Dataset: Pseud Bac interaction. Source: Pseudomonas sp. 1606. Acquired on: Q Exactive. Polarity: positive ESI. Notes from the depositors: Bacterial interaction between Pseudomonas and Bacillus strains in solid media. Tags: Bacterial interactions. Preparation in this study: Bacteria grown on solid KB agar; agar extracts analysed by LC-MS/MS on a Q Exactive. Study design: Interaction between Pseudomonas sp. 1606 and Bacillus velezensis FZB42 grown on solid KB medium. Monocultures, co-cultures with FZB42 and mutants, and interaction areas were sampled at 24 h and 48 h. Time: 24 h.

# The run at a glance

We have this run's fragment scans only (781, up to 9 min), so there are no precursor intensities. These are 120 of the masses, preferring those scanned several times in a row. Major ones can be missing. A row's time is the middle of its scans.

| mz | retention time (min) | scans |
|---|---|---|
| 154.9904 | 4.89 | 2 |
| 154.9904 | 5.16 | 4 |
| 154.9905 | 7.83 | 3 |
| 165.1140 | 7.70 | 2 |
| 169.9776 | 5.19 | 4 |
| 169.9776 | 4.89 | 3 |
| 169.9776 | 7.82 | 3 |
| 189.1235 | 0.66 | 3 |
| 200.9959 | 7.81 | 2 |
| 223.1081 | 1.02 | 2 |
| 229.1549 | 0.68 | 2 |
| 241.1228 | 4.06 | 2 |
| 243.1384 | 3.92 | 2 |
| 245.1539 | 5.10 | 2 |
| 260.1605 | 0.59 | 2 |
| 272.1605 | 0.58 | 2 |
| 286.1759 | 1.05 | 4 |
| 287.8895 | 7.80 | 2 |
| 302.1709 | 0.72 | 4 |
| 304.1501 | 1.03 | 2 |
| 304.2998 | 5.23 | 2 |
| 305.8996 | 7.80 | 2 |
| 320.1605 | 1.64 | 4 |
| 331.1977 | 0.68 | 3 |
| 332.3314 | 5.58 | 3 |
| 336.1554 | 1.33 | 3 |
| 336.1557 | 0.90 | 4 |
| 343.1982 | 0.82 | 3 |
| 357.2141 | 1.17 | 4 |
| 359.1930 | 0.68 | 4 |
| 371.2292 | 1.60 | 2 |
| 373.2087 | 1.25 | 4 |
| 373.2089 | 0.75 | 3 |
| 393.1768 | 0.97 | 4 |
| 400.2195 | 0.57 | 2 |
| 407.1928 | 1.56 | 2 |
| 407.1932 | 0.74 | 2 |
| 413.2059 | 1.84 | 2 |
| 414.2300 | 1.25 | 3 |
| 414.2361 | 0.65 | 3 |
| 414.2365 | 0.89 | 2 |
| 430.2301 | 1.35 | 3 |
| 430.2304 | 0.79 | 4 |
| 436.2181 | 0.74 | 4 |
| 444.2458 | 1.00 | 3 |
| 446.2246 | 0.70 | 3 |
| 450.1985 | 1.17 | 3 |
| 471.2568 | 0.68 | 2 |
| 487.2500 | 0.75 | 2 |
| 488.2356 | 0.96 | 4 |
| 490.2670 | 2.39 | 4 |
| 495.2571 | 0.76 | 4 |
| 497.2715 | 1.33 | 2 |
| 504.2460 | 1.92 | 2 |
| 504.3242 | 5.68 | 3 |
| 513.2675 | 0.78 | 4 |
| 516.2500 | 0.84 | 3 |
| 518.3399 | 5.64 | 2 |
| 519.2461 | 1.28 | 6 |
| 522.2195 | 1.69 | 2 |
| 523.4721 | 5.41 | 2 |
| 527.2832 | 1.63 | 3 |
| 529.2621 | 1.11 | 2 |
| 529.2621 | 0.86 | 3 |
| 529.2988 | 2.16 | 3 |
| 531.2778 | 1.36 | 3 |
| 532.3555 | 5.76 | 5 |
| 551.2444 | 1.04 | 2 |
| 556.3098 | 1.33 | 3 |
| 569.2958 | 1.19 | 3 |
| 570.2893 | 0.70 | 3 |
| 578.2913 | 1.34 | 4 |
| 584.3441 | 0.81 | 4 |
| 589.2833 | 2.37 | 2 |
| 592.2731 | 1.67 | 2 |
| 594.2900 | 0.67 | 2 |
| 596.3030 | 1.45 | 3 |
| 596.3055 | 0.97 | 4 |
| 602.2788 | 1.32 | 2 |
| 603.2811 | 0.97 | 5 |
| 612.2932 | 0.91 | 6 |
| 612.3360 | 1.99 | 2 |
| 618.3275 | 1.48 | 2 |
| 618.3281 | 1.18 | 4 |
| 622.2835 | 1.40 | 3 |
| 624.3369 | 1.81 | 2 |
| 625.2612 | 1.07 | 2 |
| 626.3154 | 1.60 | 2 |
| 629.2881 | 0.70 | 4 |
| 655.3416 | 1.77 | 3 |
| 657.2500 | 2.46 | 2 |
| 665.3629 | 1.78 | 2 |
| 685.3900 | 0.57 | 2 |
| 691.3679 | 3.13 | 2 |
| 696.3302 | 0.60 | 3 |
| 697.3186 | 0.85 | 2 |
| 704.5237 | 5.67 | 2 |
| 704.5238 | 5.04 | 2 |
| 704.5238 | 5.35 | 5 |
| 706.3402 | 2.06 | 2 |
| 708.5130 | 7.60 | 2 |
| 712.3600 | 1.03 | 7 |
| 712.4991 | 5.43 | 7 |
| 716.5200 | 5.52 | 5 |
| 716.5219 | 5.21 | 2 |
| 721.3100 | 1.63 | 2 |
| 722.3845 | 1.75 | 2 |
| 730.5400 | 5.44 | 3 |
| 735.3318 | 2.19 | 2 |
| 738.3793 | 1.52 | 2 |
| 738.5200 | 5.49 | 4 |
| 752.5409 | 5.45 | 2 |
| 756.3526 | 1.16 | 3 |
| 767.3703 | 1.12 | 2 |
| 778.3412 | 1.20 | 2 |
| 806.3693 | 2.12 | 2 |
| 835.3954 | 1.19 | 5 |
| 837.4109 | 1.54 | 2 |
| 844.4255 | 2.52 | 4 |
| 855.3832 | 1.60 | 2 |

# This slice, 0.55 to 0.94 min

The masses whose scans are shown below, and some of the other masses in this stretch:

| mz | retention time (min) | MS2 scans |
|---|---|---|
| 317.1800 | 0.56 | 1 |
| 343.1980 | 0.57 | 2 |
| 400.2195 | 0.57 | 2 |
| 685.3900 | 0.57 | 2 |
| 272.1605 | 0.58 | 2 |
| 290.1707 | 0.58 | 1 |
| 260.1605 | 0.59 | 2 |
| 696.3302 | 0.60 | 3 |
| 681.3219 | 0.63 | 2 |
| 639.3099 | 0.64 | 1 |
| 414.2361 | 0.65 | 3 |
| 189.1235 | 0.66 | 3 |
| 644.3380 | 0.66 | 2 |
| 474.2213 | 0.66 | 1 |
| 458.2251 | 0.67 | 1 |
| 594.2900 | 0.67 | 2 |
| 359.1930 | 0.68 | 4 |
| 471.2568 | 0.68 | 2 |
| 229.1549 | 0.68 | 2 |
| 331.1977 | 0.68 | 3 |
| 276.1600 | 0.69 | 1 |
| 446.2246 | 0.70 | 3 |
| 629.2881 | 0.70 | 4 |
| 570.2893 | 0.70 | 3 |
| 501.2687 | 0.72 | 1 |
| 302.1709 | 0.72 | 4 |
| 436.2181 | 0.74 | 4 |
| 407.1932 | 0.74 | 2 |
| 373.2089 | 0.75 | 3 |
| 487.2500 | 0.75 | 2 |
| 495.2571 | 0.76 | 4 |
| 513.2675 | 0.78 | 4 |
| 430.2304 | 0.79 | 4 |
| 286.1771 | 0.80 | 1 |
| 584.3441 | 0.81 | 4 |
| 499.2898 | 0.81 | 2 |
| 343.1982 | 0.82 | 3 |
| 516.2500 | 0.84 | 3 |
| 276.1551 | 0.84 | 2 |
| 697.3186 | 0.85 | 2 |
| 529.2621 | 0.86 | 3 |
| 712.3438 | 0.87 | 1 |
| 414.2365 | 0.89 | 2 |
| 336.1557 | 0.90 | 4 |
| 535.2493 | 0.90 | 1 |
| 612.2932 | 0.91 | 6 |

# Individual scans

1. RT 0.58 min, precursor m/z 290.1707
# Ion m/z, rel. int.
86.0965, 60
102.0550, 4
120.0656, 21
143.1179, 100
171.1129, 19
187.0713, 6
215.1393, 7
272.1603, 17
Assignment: Ion C12H24N3O5+, likely [M+H]+ of C12H23N3O5; structure open. Confidence 0.94. Class: Carboxylic acids and derivatives.
Ranked candidates for C12H23N3O5 [M+H]+:
- Leu-Ser-Ala, CC(C)CC(N)C(=O)NC(CO)C(=O)NC(C)C(=O)O (8%)
- Ser-Leu-Ala, CC(C)CC(NC(=O)C(N)CO)C(=O)NC(C)C(=O)O (7%)
- Gly-Leu-Thr, CC(C)CC(NC(=O)CN)C(=O)NC(C(=O)O)C(C)O (6%)
- other (79%)
Peak assignments:
- m/z 86.0965 C5H12N+
- m/z 102.0550 C4H8NO2+
- m/z 120.0656 C4H10NO3+
- m/z 143.1179 C7H15N2O+
- m/z 171.1129 C8H15N2O2+
- m/z 187.0713 C7H11N2O4+
- m/z 215.1393 C10H19N2O3+ (C2H5NO2 lost)
- m/z 272.1603 C12H22N3O4+ (H2O lost)

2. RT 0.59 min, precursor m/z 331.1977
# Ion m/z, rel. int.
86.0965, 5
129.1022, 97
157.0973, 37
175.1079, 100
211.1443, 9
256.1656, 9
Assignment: Ion C14H27N4O5+, likely [M+H]+ of C14H26N4O5; structure open. Confidence 0.99.
Ranked candidates for C14H26N4O5 [M+H]+:
- CC(C)C(NC(=O)CN)C(=O)NC(C(=O)NCC(=O)O)C(C)C (in silico) (15%)
- other (85%)
Peak assignments:
- m/z 86.0965 C5H12N+
- m/z 129.1022 C6H13N2O+
- m/z 157.0973 C7H13N2O2+
- m/z 175.1079 C7H15N2O3+
- m/z 211.1443 C11H19N2O2+
- m/z 256.1656 C12H22N3O3+ (C2H5NO2 lost)

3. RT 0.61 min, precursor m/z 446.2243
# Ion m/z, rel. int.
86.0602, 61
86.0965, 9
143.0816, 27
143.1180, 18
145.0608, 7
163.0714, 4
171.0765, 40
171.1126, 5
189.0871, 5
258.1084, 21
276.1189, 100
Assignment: Ion C18H32N5O8+, likely [M+H]+ of C18H31N5O8; structure open. Confidence 0.99.
Ranked candidates for C18H31N5O8 [M+H]+:
- CC(C)CC(NC(=O)CN)C(=O)N1CC(O)CC1C(=O)NCC(=O)NC(CO)C(=O)O (in silico) (7%)
- CCC(C)C(NC(=O)CN)C(=O)N1CC(O)CC1C(=O)NCC(=O)NC(CO)C(=O)O (in silico) (4%)
- other (89%)
Peak assignments:
- m/z 86.0602 C4H8NO+
- m/z 86.0965 C5H12N+
- m/z 143.0816 C6H11N2O2+
- m/z 143.1180 C7H15N2O+
- m/z 145.0608 C5H9N2O3+
- m/z 163.0714 C5H11N2O4+
- m/z 171.0765 C7H11N2O3+
- m/z 171.1126 C8H15N2O2+
- m/z 189.0871 C7H13N2O4+
- m/z 258.1084 C10H16N3O5+
- m/z 276.1189 C10H18N3O6+

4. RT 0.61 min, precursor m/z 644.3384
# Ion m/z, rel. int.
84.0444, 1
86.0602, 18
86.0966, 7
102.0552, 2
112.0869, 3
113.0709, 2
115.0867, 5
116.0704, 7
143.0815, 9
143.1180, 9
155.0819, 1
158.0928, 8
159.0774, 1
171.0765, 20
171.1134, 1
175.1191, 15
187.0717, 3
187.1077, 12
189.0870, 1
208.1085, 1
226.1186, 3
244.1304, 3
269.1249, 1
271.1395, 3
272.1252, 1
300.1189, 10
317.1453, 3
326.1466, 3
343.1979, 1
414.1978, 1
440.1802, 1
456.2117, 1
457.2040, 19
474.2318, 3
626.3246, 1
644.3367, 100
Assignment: Ion C26H46N9O10+, likely [M+H]+ of C26H45N9O10; structure open. Confidence 0.99.
Ranked candidates for C26H45N9O10 [M+H]+:
- CC(C)CC(NC(=O)CN)C(=O)N1CC(O)CC1C(=O)NCC(=O)NC(CCC(=O)O)C(=O)NC(CCCN=C(N)N)C(=O)O (11%)
- CCC(C)C(NC(=O)CN)C(=O)N1CC(O)CC1C(=O)NCC(=O)NC(CCC(=O)O)C(=O)NC(CCCNC(=N)N)C(=O)O (in silico) (3%)
- other (86%)
Peak assignments:
- m/z 84.0444 C4H6NO+
- m/z 86.0602 C4H8NO+
- m/z 86.0966 C5H12N+
- m/z 102.0552 C4H8NO2+
- m/z 112.0869 C5H10N3+
- m/z 113.0709 C5H9N2O+
- m/z 115.0867 C5H11N2O+
- m/z 116.0704 C5H10NO2+
- m/z 143.0815 C6H11N2O2+
- m/z 143.1180 C7H15N2O+
- m/z 155.0819 C7H11N2O2+
- m/z 158.0928 C6H12N3O2+
- m/z 159.0774 C6H11N2O3+
- m/z 171.0765 C7H11N2O3+
- m/z 171.1134 C8H15N2O2+
- m/z 175.1191 C6H15N4O2+
- m/z 187.0717 C7H11N2O4+
- m/z 187.1077 C8H15N2O3+
- m/z 189.0870 C7H13N2O4+
- m/z 208.1085 C10H14N3O2+
- m/z 226.1186 C10H16N3O3+
- m/z 300.1189 C12H18N3O6+
- m/z 414.1978 C17H28N5O7+
- m/z 457.2040 C18H29N6O8+
- m/z 626.3246 C26H44N9O9+ (H2O lost)
- m/z 644.3367 C26H46N9O10+ (precursor)

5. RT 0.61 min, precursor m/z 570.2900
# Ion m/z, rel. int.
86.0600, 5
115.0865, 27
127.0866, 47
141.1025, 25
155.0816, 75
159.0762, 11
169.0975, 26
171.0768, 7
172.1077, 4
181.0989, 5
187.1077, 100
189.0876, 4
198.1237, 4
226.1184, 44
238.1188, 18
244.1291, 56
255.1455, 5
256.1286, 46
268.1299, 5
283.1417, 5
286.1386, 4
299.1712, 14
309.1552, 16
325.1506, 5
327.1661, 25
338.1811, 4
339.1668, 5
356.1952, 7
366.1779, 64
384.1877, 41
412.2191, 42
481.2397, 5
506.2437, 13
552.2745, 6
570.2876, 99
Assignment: Ion C24H40N7O9+, likely [M+H]+ of C24H39N7O9; structure open. Confidence 0.96.
Peak assignments:
- m/z 86.0600 C4H8NO+
- m/z 115.0865 C5H11N2O+
- m/z 127.0866 C6H11N2O+
- m/z 141.1025 C7H13N2O+
- m/z 155.0816 C7H11N2O2+
- m/z 159.0762 C6H11N2O3+
- m/z 169.0975 C8H13N2O2+
- m/z 171.0768 C7H11N2O3+
- m/z 172.1077 C7H14N3O2+
- m/z 187.1077 C8H15N2O3+
- m/z 198.1237 C9H16N3O2+
- m/z 226.1184 C10H16N3O3+
- m/z 238.1188 C11H16N3O3+
- m/z 244.1291 C10H18N3O4+
- m/z 255.1455 C11H19N4O3+
- m/z 256.1286 C11H18N3O4+
- m/z 366.1779 C16H24N5O5+
- m/z 384.1877 C16H26N5O6+
- m/z 412.2191 C18H30N5O6+
- m/z 481.2397 C21H33N6O7+ (C3H7NO2 lost)
- m/z 570.2876 C24H40N7O9+ (precursor)

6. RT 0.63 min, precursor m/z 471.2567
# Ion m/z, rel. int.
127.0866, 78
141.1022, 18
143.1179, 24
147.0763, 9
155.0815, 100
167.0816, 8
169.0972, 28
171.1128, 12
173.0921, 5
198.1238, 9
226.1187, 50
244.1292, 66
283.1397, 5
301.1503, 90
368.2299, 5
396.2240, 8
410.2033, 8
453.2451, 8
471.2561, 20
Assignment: Ion C20H35N6O7+, likely [M+H]+ of C20H34N6O7; structure open. Confidence 0.94. Class: Polypeptides.
Ranked candidates for C20H34N6O7 [M+H]+:
- CC(N)C(=O)NC(C(=O)NCC(=O)N1CCCC1C(=O)NC(C)C(=O)NCC(=O)O)C(C)C (in silico) (11%)
- other (89%)
Peak assignments:
- m/z 127.0866 C6H11N2O+
- m/z 141.1022 C7H13N2O+
- m/z 143.1179 C7H15N2O+
- m/z 147.0763 C5H11N2O3+
- m/z 155.0815 C7H11N2O2+
- m/z 167.0816 C8H11N2O2+
- m/z 169.0972 C8H13N2O2+
- m/z 171.1128 C8H15N2O2+
- m/z 173.0921 C7H13N2O3+
- m/z 198.1238 C9H16N3O2+
- m/z 226.1187 C10H16N3O3+
- m/z 244.1292 C10H18N3O4+
- m/z 283.1397 C12H19N4O4+
- m/z 301.1503 C12H21N4O5+
- m/z 368.2299 C17H30N5O4+
- m/z 396.2240 C18H30N5O5+ (C2H5NO2 lost)
- m/z 410.2033 C18H28N5O6+ (C2H7NO lost)
- m/z 453.2451 C20H33N6O6+ (H2O lost)
- m/z 471.2561 C20H35N6O7+ (precursor)

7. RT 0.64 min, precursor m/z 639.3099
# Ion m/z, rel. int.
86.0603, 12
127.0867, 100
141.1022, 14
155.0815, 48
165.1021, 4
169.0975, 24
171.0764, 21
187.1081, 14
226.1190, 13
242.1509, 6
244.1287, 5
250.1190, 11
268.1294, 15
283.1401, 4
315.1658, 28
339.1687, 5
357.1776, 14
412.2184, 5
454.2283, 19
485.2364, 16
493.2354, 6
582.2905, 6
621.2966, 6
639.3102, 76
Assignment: Ion C27H43N8O10+, likely [M+H]+ of C27H42N8O10; structure open. Confidence 0.91.
Ranked candidates for C27H42N8O10 [M+H]+:
- CC(NC(=O)CNC(=O)C(C)NC(=O)C1CCCN1C(=O)CNC(=O)C1CC(O)CN1C(=O)C1CCCN1C(=O)CN)C(=O)O (in silico) (15%)
- other (85%)
Peak assignments:
- m/z 86.0603 C4H8NO+
- m/z 127.0867 C6H11N2O+
- m/z 141.1022 C7H13N2O+
- m/z 155.0815 C7H11N2O2+
- m/z 165.1021 C9H13N2O+
- m/z 169.0975 C8H13N2O2+
- m/z 171.0764 C7H11N2O3+
- m/z 187.1081 C8H15N2O3+
- m/z 226.1190 C10H16N3O3+
- m/z 242.1509 C11H20N3O3+
- m/z 244.1287 C10H18N3O4+
- m/z 250.1190 C12H16N3O3+
- m/z 268.1294 C12H18N3O4+
- m/z 339.1687 C16H19N8O+
- m/z 493.2354 C17H33N8O9+
- m/z 582.2905 C25H40N7O9+ (C2H3NO lost)
- m/z 639.3102 C27H43N8O10+ (precursor)

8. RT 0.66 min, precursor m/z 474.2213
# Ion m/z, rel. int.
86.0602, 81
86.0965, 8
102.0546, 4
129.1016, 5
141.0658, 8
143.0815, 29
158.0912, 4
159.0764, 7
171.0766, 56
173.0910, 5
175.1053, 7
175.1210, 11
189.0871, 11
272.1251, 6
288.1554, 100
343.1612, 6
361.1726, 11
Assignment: Ion C19H32N5O9+, likely [M+H]+ of C19H31N5O9; structure open. Confidence 0.93.
Ranked candidates for C19H31N5O9 [M+H]+:
- CC(C)C(NC(=O)CNC(=O)C1CC(O)CN1C(=O)C(CCC(=O)O)NC(=O)CN)C(=O)O (in silico) (18%)
- other (82%)
Peak assignments:
- m/z 86.0602 C4H8NO+
- m/z 86.0965 C5H12N+
- m/z 102.0546 C4H8NO2+
- m/z 129.1016 C6H13N2O+
- m/z 141.0658 C6H9N2O2+
- m/z 143.0815 C6H11N2O2+
- m/z 159.0764 C6H11N2O3+
- m/z 171.0766 C7H11N2O3+
- m/z 189.0871 C7H13N2O4+
- m/z 272.1251 C11H18N3O5+
- m/z 288.1554 C12H22N3O5+
- m/z 343.1612 C14H23N4O6+
- m/z 361.1726 C14H25N4O7+

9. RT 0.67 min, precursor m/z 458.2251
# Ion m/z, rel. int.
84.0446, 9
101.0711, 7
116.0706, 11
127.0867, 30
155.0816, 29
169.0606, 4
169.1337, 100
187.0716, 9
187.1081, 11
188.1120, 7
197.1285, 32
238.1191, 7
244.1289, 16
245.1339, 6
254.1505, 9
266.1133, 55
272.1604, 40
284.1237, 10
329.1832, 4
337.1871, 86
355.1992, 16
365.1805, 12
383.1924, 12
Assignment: Ion C19H32N5O8+, likely [M+H]+ of C19H31N5O8; structure open. Confidence 0.99. Class: Polypeptides.
Ranked candidates for C19H31N5O8 [M+H]+:
- CC(C)C(NC(=O)C1CCCN1C(=O)CNC(=O)C(N)CCC(=O)O)C(=O)NCC(=O)O (in silico) (18%)
- other (82%)
Peak assignments:
- m/z 84.0446 C4H6NO+
- m/z 101.0711 C4H9N2O+
- m/z 116.0706 C5H10NO2+
- m/z 127.0867 C6H11N2O+
- m/z 155.0816 C7H11N2O2+
- m/z 169.0606 C7H9N2O3+
- m/z 169.1337 C9H17N2O+
- m/z 187.0716 C7H11N2O4+
- m/z 187.1081 C8H15N2O3+
- m/z 197.1285 C10H17N2O2+
- m/z 238.1191 C11H16N3O3+
- m/z 244.1289 C10H18N3O4+
- m/z 254.1505 C12H20N3O3+
- m/z 266.1133 C12H16N3O4+
- m/z 272.1604 C12H22N3O4+
- m/z 284.1237 C12H18N3O5+
- m/z 329.1832 C14H25N4O5+
- m/z 383.1924 C17H27N4O6+ (C2H5NO2 lost)

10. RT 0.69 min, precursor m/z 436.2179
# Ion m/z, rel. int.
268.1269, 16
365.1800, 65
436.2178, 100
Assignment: Ion C18H31N5NaO6+, likely [M+Na]+ of C18H31N5O6; structure open. Confidence 0.98.
Ranked candidates for C18H31N5O6 [M+Na]+:
- CC(N)C(=O)NC(C(=O)NCC(=O)N1CCCC1C(=O)NC(C)C(=O)O)C(C)C (43%)
- other (57%)
Peak assignments:
- m/z 268.1269 C10H19N3NaO4+
- m/z 365.1800 C15H26N4NaO5+ (C3H5NO lost)
- m/z 436.2178 C18H31N5NaO6+ (precursor)

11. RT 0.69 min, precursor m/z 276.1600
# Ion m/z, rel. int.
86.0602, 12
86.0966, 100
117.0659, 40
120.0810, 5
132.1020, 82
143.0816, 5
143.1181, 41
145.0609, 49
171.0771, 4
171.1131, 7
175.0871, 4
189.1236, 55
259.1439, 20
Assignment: Small ions: 143.1181 C7H15N2O+, 132.1020 C6H14NO2+, 120.0810 C8H10N+, 86.0966 C5H12N+, 86.0602 C4H8NO+. Commonly read as 86.0966 (leucine or isoleucine immonium), though other structures fit.

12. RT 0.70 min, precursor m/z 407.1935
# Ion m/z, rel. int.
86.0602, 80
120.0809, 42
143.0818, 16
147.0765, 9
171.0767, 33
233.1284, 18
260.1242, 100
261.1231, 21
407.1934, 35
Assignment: Ion C19H27N4O6+, likely [M+H]+ of C19H26N4O6; structure open. Confidence 1.00. Class: Carboxylic acids and derivatives.
Ranked candidates for C19H26N4O6 [M+H]+:
- CC(NC(=O)CNC(=O)C1CC(O)CN1C(=O)C(N)Cc1ccccc1)C(=O)O (in silico) (20%)
- other (80%)
Peak assignments:
- m/z 86.0602 C4H8NO+
- m/z 120.0809 C8H10N+
- m/z 143.0818 C6H11N2O2+
- m/z 147.0765 C5H11N2O3+
- m/z 171.0767 C7H11N2O3+
- m/z 233.1284 C13H17N2O2+
- m/z 260.1242 C10H18N3O5+
- m/z 261.1231 C14H17N2O3+
- m/z 407.1934 C19H27N4O6+ (precursor)

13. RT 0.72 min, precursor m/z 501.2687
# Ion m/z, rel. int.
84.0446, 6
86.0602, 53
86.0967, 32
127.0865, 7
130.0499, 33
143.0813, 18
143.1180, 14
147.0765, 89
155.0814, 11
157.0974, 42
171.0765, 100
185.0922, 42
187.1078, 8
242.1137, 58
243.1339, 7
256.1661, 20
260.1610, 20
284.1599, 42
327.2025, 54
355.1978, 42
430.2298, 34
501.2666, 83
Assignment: Ion C21H37N6O8+, likely [M+H]+ of C21H36N6O8; structure open. Confidence 0.96.
Peak assignments:
- m/z 84.0446 C4H6NO+
- m/z 86.0602 C4H8NO+
- m/z 86.0967 C5H12N+
- m/z 127.0865 C6H11N2O+
- m/z 130.0499 C5H8NO3+
- m/z 143.0813 C6H11N2O2+
- m/z 143.1180 C7H15N2O+
- m/z 147.0765 C5H11N2O3+
- m/z 155.0814 C7H11N2O2+
- m/z 157.0974 C7H13N2O2+
- m/z 171.0765 C7H11N2O3+
- m/z 185.0922 C8H13N2O3+
- m/z 187.1078 C8H15N2O3+
- m/z 242.1137 C10H16N3O4+
- m/z 243.1339 C11H19N2O4+
- m/z 256.1661 C12H22N3O3+
- m/z 260.1610 C11H22N3O4+
- m/z 284.1599 C13H22N3O4+
- m/z 355.1978 C16H27N4O5+
- m/z 430.2298 C18H32N5O7+ (C3H5NO lost)
- m/z 501.2666 C21H37N6O8+ (precursor)

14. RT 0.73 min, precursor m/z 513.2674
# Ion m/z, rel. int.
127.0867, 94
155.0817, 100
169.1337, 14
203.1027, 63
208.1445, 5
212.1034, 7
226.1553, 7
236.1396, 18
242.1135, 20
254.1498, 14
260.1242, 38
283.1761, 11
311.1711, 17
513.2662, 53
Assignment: Likely CC(C)C(NC(=O)C1CCCN1C(=O)CN)C(=O)NCC(=O)N1CCCC1C(=O)NC(CO)C(=O)O or a close isomer (C22H36N6O8, [M+H]+). Confidence 0.72.
Peak assignments:
- m/z 127.0867 C6H11N2O+
- m/z 155.0817 C7H11N2O2+
- m/z 169.1337 C9H17N2O+
- m/z 203.1027 C8H15N2O4+
- m/z 208.1445 C11H18N3O+
- m/z 212.1034 C9H14N3O3+
- m/z 226.1553 C11H20N3O2+
- m/z 236.1396 C12H18N3O2+
- m/z 242.1135 C10H16N3O4+
- m/z 254.1498 C12H20N3O3+
- m/z 260.1242 C10H18N3O5+
- m/z 513.2662 C22H37N6O8+ (precursor)

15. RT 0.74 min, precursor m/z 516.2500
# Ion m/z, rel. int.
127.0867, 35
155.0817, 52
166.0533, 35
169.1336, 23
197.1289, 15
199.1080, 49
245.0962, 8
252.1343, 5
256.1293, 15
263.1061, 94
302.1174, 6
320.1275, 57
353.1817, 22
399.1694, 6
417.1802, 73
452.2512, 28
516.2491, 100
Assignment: Ion C22H38N5O7S+, likely [M+H]+ of C22H37N5O7S; structure open. Confidence 0.83.
Peak assignments:
- m/z 127.0867 C6H11N2O+
- m/z 155.0817 C7H11N2O2+
- m/z 166.0533 C5H12NO3S+
- m/z 169.1336 C9H17N2O+
- m/z 197.1289 C10H17N2O2+
- m/z 199.1080 C9H15N2O3+
- m/z 252.1343 C12H18N3O3+
- m/z 256.1293 C11H18N3O4+
- m/z 302.1174 C12H20N3O4S+
- m/z 353.1817 C16H25N4O5+
- m/z 399.1694 C17H27N4O5S+
- m/z 417.1802 C17H29N4O6S+ (C5H9NO lost)
- m/z 452.2512 C21H34N5O6+ (CH4OS lost)
- m/z 516.2491 C22H38N5O7S+ (precursor)

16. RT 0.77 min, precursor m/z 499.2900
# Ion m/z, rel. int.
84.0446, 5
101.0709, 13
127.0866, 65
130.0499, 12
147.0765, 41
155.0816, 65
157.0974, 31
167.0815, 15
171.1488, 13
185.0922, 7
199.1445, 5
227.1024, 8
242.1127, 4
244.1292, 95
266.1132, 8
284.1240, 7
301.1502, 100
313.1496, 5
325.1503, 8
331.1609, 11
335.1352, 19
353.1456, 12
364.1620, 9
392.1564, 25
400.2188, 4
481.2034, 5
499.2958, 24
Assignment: Ion C22H39N6O7+, likely [M+H]+ of C22H38N6O7; structure open. Confidence 0.91.
Ranked candidates for C22H38N6O7 [M+H]+:
- CC(C)C(N)C(=O)NC(C(=O)NCC(=O)N1CCCC1C(=O)NC(CCC(N)=O)C(=O)O)C(C)C (in silico) (17%)
- other (83%)
Peak assignments:
- m/z 84.0446 C4H6NO+
- m/z 101.0709 C4H9N2O+
- m/z 127.0866 C6H11N2O+
- m/z 130.0499 C5H8NO3+
- m/z 147.0765 C5H11N2O3+
- m/z 155.0816 C7H11N2O2+
- m/z 157.0974 C7H13N2O2+
- m/z 167.0815 C8H11N2O2+
- m/z 171.1488 C9H19N2O+
- m/z 185.0922 C8H13N2O3+
- m/z 199.1445 C10H19N2O2+
- m/z 227.1024 C10H15N2O4+
- m/z 244.1292 C10H18N3O4+
- m/z 266.1132 C12H16N3O4+
- m/z 284.1240 C12H18N3O5+
- m/z 301.1502 C12H21N4O5+
- m/z 313.1496 C13H21N4O5+
- m/z 325.1503 C14H21N4O5+
- m/z 331.1609 C13H23N4O6+
- m/z 335.1352 C17H21NO6+•
- m/z 353.1456 C15H21N4O6+
- m/z 400.2188 C17H30N5O6+ (C5H9NO lost)

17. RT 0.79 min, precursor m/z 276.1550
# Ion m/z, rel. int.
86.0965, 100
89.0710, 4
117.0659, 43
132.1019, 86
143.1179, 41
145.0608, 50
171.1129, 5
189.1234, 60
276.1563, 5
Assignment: Ion C11H22N3O5+, likely [M+H]+ of C11H21N3O5; structure open. Confidence 0.98.
Ranked candidates for C11H21N3O5 [M+H]+:
- Ser-Gly-Leu, CC(C)CC(NC(=O)CNC(=O)C(N)CO)C(=O)O (45%)
- Ser-Gly-Ile, CCC(C)C(NC(=O)CNC(=O)C(N)CO)C(=O)O (5%)
- other (50%)
Peak assignments:
- m/z 86.0965 C5H12N+
- m/z 89.0710 C3H9N2O+
- m/z 117.0659 C4H9N2O2+
- m/z 132.1019 C6H14NO2+
- m/z 143.1179 C7H15N2O+
- m/z 145.0608 C5H9N2O3+
- m/z 171.1129 C8H15N2O2+
- m/z 189.1234 C8H17N2O3+ (C3H5NO2 lost)
- m/z 276.1563 C11H22N3O5+ (precursor)

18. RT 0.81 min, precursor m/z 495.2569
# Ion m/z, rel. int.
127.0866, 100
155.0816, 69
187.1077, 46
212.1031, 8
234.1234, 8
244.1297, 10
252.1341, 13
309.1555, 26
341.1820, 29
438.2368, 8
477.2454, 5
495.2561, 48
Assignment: Elutes with scan 14, and the two masses fit one molecule, C22H36N6O8, as [M+H]+ there and [M+H-H2O]+ here. So this ion is probably C22H35N6O7+.
Ranked candidates for C22H34N6O7 [M+H]+:
- CC(NC(=O)C1CCCN1C(=O)CNC(=O)C1CCCN1C(=O)C1CCCN1C(=O)CN)C(=O)O (in silico) (20%)
- other (80%)
Peak assignments:
- m/z 127.0866 C6H11N2O+
- m/z 155.0816 C7H11N2O2+
- m/z 187.1077 C8H15N2O3+
- m/z 212.1031 C9H14N3O3+
- m/z 234.1234 C12H16N3O2+
- m/z 244.1297 C10H18N3O4+
- m/z 252.1341 C12H18N3O3+
- m/z 309.1555 C14H21N4O4+
- m/z 341.1820 C15H25N4O5+
- m/z 477.2454 C22H33N6O6+ (H2O lost)
- m/z 495.2561 C22H35N6O7+ (precursor)

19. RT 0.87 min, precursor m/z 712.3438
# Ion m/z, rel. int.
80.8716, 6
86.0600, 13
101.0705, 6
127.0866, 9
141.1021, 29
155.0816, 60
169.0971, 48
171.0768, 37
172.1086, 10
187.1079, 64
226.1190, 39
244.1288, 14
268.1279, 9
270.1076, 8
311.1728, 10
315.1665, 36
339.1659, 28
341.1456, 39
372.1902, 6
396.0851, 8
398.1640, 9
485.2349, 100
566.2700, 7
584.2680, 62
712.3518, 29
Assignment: Small ions: 171.0768 C7H11N2O3+, 155.0816 C7H11N2O2+, 127.0866 C6H11N2O+, 101.0705 C4H9N2O+, 86.0600 C4H8NO+.

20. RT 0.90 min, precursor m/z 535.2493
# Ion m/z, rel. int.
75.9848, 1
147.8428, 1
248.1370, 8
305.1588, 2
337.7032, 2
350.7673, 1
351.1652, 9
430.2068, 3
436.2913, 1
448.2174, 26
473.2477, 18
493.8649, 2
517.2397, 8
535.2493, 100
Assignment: Ion C22H36N6NaO8+, likely [M+Na]+ of C22H36N6O8; structure open. Confidence 0.98.
Ranked candidates for C22H36N6O8 [M+Na]+:
- CC(C)C(NC(=O)C1CCCN1C(=O)CN)C(=O)NCC(=O)N1CCCC1C(=O)NC(CO)C(=O)O (19%)
- other (81%)
Peak assignments:
- m/z 248.1370 C11H19N3NaO2+
- m/z 430.2068 C19H29N5NaO5+
- m/z 473.2477 C21H34N6NaO5+ (CH2O3 lost)
- m/z 517.2397 C22H34N6NaO7+ (H2O lost)
- m/z 535.2493 C22H36N6NaO8+ (precursor)

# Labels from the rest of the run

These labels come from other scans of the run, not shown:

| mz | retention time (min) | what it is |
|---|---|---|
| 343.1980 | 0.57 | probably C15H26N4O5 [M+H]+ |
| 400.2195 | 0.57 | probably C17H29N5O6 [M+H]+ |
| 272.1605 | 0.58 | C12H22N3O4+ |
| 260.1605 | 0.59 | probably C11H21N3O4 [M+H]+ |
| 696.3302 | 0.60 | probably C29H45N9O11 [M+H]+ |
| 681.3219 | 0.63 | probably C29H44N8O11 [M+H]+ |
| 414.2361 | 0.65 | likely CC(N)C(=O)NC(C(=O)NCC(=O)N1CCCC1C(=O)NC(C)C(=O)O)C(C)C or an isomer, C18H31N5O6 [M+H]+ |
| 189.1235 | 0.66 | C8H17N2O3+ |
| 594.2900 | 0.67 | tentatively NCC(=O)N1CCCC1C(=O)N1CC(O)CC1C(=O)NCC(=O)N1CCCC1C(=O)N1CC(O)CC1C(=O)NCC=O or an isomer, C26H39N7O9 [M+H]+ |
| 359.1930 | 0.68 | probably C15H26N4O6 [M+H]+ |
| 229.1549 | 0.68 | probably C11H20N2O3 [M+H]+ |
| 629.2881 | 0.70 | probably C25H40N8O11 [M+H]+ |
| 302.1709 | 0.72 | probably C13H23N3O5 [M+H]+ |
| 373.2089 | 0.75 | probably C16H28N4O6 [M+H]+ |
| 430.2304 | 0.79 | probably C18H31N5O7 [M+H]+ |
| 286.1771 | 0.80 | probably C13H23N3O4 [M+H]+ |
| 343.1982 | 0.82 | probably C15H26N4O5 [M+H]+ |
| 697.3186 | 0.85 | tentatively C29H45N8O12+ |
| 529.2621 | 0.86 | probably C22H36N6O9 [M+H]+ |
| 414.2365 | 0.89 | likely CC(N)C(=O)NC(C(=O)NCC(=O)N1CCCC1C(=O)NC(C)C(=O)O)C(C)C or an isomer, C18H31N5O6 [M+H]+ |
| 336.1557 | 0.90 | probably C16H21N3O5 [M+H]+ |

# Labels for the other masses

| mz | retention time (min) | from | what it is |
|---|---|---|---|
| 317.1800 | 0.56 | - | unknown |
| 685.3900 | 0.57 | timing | probably [2M+H]+ of the molecule that gives 343.1980 (C15H26N4O5) |
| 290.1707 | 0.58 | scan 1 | probably C12H23N3O5 [M+H]+ |
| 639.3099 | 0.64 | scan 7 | probably C27H42N8O10 [M+H]+ |
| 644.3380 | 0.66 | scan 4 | probably C26H45N9O10 [M+H]+ |
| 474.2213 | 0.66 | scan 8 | probably C19H31N5O9 [M+H]+ |
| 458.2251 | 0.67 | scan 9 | probably C19H31N5O8 [M+H]+ |
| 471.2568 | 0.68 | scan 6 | probably C20H34N6O7 [M+H]+ |
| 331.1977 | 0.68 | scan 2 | probably C14H26N4O5 [M+H]+ |
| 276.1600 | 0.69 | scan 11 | unknown |
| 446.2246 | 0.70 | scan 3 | probably C18H31N5O8 [M+H]+ |
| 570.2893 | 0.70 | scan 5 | probably C24H39N7O9 [M+H]+ |
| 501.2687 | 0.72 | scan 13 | probably C21H36N6O8 [M+H]+ |
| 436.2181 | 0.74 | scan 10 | probably C18H31N5O6 [M+Na]+ |
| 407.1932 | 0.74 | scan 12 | probably C19H26N4O6 [M+H]+ |
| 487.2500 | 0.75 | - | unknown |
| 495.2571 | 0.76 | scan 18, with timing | probably [M+H-H2O]+ of the molecule that gives 513.2675 (C22H36N6O8) |
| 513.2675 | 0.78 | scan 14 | likely CC(C)C(NC(=O)C1CCCN1C(=O)CN)C(=O)NCC(=O)N1CCCC1C(=O)NC(CO)C(=O)O or an isomer, C22H36N6O8 [M+H]+ |
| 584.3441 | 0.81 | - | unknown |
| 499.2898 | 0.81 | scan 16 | probably C22H38N6O7 [M+H]+ |
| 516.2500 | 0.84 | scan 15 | probably C22H37N5O7S [M+H]+ |
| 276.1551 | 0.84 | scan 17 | probably C11H21N3O5 [M+H]+ |
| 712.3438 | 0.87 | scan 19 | unknown |
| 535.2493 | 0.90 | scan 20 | probably C22H36N6O8 [M+Na]+ |
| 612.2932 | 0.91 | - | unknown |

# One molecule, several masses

- At 0.57 min, 2 masses probably come from one molecule, C15H26N4O5: 343.1980 [M+H]+ and 685.3900 [2M+H]+.
- At 0.78 min, 2 masses probably come from one molecule, likely CC(C)C(NC(=O)C1CCCN1C(=O)CN)C(=O)NCC(=O)N1CCCC1C(=O)NC(CO)C(=O)O or an isomer (C22H36N6O8): 513.2675 [M+H]+ and 495.2571 [M+H-H2O]+.